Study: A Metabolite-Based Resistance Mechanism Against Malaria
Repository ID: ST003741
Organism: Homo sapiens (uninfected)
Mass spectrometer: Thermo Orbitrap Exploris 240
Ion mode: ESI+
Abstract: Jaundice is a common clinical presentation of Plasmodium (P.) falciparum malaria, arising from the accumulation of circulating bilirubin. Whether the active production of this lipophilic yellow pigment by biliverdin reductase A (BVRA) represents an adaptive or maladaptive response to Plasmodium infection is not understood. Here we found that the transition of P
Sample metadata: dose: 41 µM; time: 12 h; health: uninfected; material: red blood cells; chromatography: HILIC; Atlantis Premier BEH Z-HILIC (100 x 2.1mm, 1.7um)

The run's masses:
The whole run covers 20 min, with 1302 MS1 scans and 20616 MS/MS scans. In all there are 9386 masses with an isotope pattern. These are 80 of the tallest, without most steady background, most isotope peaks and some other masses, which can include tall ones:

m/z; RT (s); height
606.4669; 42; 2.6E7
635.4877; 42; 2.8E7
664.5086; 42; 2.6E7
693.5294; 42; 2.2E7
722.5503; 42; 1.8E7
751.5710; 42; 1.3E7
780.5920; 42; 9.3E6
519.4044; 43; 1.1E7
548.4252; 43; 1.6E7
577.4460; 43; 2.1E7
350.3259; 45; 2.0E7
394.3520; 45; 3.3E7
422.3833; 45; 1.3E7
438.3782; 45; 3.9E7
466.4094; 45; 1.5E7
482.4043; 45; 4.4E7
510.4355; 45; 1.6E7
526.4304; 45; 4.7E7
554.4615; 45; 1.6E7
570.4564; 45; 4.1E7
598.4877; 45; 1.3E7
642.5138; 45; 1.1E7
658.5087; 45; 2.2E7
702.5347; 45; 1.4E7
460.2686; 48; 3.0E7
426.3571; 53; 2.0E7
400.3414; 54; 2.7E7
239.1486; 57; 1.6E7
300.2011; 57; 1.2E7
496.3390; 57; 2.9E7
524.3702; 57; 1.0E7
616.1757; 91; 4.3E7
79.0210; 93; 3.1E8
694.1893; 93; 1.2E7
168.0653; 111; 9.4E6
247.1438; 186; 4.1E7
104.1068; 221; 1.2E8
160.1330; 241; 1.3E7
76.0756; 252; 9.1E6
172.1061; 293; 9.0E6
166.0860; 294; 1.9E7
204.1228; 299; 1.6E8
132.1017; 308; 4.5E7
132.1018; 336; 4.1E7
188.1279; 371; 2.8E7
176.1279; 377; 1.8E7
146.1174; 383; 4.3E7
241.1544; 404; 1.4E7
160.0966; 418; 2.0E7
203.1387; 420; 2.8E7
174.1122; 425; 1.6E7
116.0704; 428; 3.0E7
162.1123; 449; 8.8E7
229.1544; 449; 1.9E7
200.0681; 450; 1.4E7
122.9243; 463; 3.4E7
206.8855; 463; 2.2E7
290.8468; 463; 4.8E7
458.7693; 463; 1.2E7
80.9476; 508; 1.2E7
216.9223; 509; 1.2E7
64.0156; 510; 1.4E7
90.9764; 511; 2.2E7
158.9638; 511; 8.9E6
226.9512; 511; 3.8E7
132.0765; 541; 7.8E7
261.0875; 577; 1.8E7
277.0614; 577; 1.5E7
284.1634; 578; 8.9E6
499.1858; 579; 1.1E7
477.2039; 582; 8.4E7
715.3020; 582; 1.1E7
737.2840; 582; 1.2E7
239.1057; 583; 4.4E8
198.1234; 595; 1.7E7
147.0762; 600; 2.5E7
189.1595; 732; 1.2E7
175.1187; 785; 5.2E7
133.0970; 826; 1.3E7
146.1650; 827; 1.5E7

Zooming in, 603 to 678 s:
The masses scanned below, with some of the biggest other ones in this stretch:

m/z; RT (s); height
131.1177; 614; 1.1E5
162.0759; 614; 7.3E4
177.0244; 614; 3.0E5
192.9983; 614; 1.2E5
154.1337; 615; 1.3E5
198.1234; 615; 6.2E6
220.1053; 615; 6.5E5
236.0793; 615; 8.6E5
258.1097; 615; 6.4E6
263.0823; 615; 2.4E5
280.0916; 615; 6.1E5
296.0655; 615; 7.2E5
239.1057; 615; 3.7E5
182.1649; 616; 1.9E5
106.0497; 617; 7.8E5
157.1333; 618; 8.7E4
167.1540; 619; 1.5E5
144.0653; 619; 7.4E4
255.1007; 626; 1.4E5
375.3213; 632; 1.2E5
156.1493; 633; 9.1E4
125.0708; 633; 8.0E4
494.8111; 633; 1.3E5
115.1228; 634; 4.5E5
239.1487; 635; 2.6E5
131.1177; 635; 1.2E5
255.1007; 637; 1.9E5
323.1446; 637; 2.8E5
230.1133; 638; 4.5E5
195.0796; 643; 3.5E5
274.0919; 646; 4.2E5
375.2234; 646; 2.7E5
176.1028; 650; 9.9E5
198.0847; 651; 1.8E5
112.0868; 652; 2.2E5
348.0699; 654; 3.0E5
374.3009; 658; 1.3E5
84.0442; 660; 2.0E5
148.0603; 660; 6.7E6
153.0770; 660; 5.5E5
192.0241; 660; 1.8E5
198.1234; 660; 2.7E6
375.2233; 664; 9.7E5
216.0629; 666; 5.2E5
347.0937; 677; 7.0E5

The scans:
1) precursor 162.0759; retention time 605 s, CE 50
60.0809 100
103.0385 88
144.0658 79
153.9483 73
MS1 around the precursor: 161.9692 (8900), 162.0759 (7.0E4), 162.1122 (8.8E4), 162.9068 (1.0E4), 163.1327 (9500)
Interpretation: C6H12NO4+; most likely C6H11NO4 as [M+H]+. No structure assigned. The spectrum may be mixed.
Candidates for C6H11NO4 [M+H]+, with the chance of each:
2-amino-2-methylpentanedioic acid, CC(N)(CCC(=O)O)C(=O)O (0.32)
4-(dimethylaminooxy)-4-oxobutanoic acid, CN(C)OC(=O)CCC(=O)O (0.03)
not listed (0.65)

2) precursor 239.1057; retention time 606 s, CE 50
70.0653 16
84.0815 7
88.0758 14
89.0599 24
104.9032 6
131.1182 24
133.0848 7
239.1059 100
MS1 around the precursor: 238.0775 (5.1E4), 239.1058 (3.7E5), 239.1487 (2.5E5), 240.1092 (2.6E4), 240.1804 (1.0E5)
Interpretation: [M+H]+ of C8H18N2O4S, probably 4-(2-Hydroxyethyl)-1-piperazineethanesulfonic acid, O=S(=O)(O)CCN1CCN(CCO)CC1. Class: Diazinanes.
Candidates for C8H18N2O4S [M+H]+, with the chance of each:
4-(2-Hydroxyethyl)-1-piperazineethanesulfonic acid, O=S(=O)(O)CCN1CCN(CCO)CC1 (0.83)
not listed (0.17)

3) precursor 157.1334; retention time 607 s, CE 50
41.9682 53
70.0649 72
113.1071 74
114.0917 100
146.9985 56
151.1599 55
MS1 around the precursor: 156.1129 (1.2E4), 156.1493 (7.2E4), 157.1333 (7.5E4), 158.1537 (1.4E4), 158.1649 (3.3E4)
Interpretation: Peaks explained: 114.0917 C6H12NO+, 113.1071 C6H13N2+, 70.0649 C4H8N+. Ion formula probably C8H17N2O+.

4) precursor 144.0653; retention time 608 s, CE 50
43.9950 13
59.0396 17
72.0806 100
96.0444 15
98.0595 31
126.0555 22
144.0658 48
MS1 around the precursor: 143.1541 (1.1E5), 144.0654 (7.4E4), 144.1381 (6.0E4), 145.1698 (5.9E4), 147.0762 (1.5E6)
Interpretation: C6H10NO3+; most likely C6H9NO3 as [M+H]+. No structure assigned. The spectrum may be mixed.
Candidates for C6H9NO3 [M+H]+, with the chance of each:
Trimethadione, CN1C(=O)OC(C)(C)C1=O (0.23)
not listed (0.77)

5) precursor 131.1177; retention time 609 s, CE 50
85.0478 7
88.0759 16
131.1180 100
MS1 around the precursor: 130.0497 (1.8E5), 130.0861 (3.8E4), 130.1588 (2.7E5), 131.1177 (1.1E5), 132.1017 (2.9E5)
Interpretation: C6H15N2O+; most likely C6H14N2O as [M+H]+. No structure assigned. A better scan would help confirm this.

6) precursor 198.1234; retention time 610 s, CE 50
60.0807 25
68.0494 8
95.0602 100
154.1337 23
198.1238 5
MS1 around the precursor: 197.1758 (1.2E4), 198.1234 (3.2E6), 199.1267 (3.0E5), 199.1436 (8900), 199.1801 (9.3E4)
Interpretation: Fragment formulas: 154.1337 C8H16N3+, 95.0602 C5H7N2+, 68.0494 C4H6N+, 60.0807 C3H10N+. [M+H]+ of C9H15N3O2, probably Hercynine, C[N+](C)(C)C(Cc1cnc[nH]1)C(=O)[O-]. Class: Carboxylic acids and derivatives.
Candidates for C9H15N3O2 [M+H]+, with the chance of each:
Hercynine, C[N+](C)(C)C(Cc1cnc[nH]1)C(=O)[O-] (0.71)
not listed (0.29)

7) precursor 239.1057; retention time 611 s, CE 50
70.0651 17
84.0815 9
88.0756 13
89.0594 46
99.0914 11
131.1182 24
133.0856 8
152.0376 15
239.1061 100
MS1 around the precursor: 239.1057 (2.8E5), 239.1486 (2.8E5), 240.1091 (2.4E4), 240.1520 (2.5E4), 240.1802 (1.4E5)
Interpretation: Assigned ions: 131.1182 C6H15N2O+, 89.0594 C4H9O2+. [M+H]+ of C8H18N2O4S, probably 4-(2-Hydroxyethyl)-1-piperazineethanesulfonic acid, O=S(=O)(O)CCN1CCN(CCO)CC1. Class: Diazinanes. The spectrum may be mixed.
Candidates for C8H18N2O4S [M+H]+, with the chance of each:
4-(2-Hydroxyethyl)-1-piperazineethanesulfonic acid, O=S(=O)(O)CCN1CCN(CCO)CC1 (0.84)
not listed (0.16)

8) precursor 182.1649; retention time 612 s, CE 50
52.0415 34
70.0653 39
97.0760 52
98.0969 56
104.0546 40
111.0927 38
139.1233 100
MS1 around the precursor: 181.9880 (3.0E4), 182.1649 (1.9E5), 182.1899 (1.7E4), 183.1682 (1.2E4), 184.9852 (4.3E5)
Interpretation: C10H20N3+; most likely C10H19N3 as [M+H]+. No structure assigned.

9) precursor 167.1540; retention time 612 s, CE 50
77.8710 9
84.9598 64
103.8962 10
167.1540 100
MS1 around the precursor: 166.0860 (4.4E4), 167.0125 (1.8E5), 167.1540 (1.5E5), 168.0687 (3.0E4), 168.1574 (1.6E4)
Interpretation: Ion formula probably C10H19N2+. The spectrum may be mixed.

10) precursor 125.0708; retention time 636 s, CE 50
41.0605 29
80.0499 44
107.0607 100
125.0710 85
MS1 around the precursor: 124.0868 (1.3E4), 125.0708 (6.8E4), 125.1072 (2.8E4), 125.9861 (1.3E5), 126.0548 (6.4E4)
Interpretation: C6H9N2O+; most likely C6H8N2O as [M+H]+. No structure assigned.
Candidates for C6H8N2O [M+H]+, with the chance of each:
2,4-diaminophenol, Nc1ccc(O)c(N)c1 (0.11)
not listed (0.89)

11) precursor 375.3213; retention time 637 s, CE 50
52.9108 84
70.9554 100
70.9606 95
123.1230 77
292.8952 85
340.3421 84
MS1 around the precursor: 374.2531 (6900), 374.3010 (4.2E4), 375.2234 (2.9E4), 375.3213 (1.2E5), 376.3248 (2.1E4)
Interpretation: Ion formula probably C20H43N2O4+. A better scan would help confirm this. Much of the strong signal is not assigned to this ion.

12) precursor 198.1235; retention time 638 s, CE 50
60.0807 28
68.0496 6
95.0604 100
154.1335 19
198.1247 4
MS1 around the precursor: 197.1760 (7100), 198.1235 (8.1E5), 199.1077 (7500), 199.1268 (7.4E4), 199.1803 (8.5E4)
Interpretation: [M+H]+ of C9H15N3O2, probably Hercynine, C[N+](C)(C)C(Cc1cnc[nH]1)C(=O)[O-]. Class: Carboxylic acids and derivatives.
Candidates for C9H15N3O2 [M+H]+, with the chance of each:
Hercynine, C[N+](C)(C)C(Cc1cnc[nH]1)C(=O)[O-] (0.71)
not listed (0.29)

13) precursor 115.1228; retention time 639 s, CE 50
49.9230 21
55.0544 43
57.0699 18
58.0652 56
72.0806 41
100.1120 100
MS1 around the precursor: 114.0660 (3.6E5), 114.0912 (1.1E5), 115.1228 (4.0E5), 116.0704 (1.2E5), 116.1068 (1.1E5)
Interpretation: Assigned ions: 72.0806 C4H10N+, 58.0652 C3H8N+, 57.0699 C4H9+, 55.0544 C4H7+. Composition C6H15N2+; not identified further.

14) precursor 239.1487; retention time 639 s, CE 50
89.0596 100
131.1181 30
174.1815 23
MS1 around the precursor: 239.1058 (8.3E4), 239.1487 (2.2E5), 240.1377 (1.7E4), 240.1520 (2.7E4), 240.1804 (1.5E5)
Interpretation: Tentatively pentaethylene glycol, OCCOCCOCCOCCOCCO (C10H22O6, [M+H]+).
Candidates for C10H22O6 [M+H]+, with the chance of each:
pentaethylene glycol, OCCOCCOCCOCCOCCO (0.52)
not listed (0.48)

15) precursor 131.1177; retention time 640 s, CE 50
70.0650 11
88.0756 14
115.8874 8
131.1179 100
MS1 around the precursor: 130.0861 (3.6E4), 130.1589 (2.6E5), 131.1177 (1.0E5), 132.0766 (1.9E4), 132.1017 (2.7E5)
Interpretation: Assigned product ions: 88.0756 C4H10NO+, 70.0650 C4H8N+. C6H15N2O+; most likely C6H14N2O as [M+H]+. No structure assigned.

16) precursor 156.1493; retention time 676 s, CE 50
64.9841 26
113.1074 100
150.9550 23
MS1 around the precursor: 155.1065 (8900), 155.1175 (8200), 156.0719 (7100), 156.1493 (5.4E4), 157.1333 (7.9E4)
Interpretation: C8H18N3+; most likely C8H17N3 as [M+H]+. No structure assigned.

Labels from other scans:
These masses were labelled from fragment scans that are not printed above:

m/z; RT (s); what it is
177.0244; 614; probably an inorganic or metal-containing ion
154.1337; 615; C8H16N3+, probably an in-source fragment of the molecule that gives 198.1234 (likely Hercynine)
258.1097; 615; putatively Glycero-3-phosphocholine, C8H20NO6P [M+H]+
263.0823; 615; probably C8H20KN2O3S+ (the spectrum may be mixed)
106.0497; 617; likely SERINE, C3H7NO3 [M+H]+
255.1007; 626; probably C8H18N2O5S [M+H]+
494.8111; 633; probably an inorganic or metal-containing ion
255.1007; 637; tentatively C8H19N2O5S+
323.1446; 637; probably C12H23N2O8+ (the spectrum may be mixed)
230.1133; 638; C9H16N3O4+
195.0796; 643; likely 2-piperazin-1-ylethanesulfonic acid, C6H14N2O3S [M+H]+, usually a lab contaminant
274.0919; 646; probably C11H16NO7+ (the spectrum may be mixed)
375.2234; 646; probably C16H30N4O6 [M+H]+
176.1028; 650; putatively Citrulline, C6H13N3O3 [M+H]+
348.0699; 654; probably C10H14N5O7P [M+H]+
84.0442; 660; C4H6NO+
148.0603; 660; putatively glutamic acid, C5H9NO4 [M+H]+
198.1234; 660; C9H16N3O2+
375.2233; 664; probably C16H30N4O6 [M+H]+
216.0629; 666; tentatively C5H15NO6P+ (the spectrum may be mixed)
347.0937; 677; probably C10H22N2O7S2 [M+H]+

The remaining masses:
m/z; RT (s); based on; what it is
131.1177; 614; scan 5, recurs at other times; probably C6H14N2O [M+H]+ (perhaps background, or a peak's tail)
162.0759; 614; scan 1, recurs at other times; probably C6H11NO4 [M+H]+ (the spectrum may be mixed) (perhaps background, or a peak's tail)
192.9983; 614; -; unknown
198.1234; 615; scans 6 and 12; likely Hercynine, C9H15N3O2 [M+H]+
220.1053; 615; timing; probably [M+Na]+ of the molecule that gives 198.1234 (likely Hercynine)
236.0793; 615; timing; probably [M+K]+ of the molecule that gives 198.1234 (likely Hercynine)
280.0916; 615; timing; probably [M+Na]+ of the molecule that gives 258.1097 (putatively Glycero-3-phosphocholine)
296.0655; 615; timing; probably [M+K]+ of the molecule that gives 258.1097 (putatively Glycero-3-phosphocholine)
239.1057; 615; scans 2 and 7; likely 4-(2-Hydroxyethyl)-1-piperazineethanesulfonic acid, C8H18N2O4S [M+H]+, usually a lab contaminant
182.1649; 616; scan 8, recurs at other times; probably C10H19N3 [M+H]+ (perhaps background, or a peak's tail)
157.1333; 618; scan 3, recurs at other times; tentatively C8H17N2O+ (perhaps background, or a peak's tail)
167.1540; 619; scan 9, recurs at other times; tentatively C10H19N2+ (the spectrum may be mixed) (perhaps background, or a peak's tail)
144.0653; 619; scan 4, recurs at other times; probably C6H9NO3 [M+H]+ (the spectrum may be mixed) (perhaps background, or a peak's tail)
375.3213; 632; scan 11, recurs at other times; tentatively C20H43N2O4+ (the spectrum may be mixed) (perhaps background, or a peak's tail)
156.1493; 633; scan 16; probably C8H17N3 [M+H]+
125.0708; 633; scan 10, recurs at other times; probably C6H8N2O [M+H]+ (perhaps background, or a peak's tail)
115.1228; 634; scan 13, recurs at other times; C6H15N2+ (perhaps background, or a peak's tail)
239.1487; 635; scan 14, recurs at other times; tentatively pentaethylene glycol, C10H22O6 [M+H]+, usually a lab contaminant (perhaps background, or a peak's tail)
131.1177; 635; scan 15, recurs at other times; probably C6H14N2O [M+H]+ (perhaps background, or a peak's tail)
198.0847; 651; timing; probably [M+Na]+ of the molecule that gives 176.1028 (putatively Citrulline)
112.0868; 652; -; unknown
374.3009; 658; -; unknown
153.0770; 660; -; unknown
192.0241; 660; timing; probably [M+2Na-H]+ of the molecule that gives 148.0603 (putatively glutamic acid)

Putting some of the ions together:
- At 615 s, 4 masses probably come from one molecule, likely Hercynine (C9H15N3O2): 198.1234 [M+H]+, 220.1053 [M+Na]+, 236.0793 [M+K]+ and 154.1337 fragment.
- At 615 s, 3 masses probably come from one molecule, putatively Glycero-3-phosphocholine (C8H20NO6P): 258.1097 [M+H]+, 280.0916 [M+Na]+ and 296.0655 [M+K]+.
- At 650 s, 2 masses probably come from one molecule, putatively Citrulline (C6H13N3O3): 176.1028 [M+H]+ and 198.0847 [M+Na]+.
- At 660 s, 2 masses probably come from one molecule, putatively glutamic acid (C5H9NO4): 148.0603 [M+H]+ and 192.0241 [M+2Na-H]+.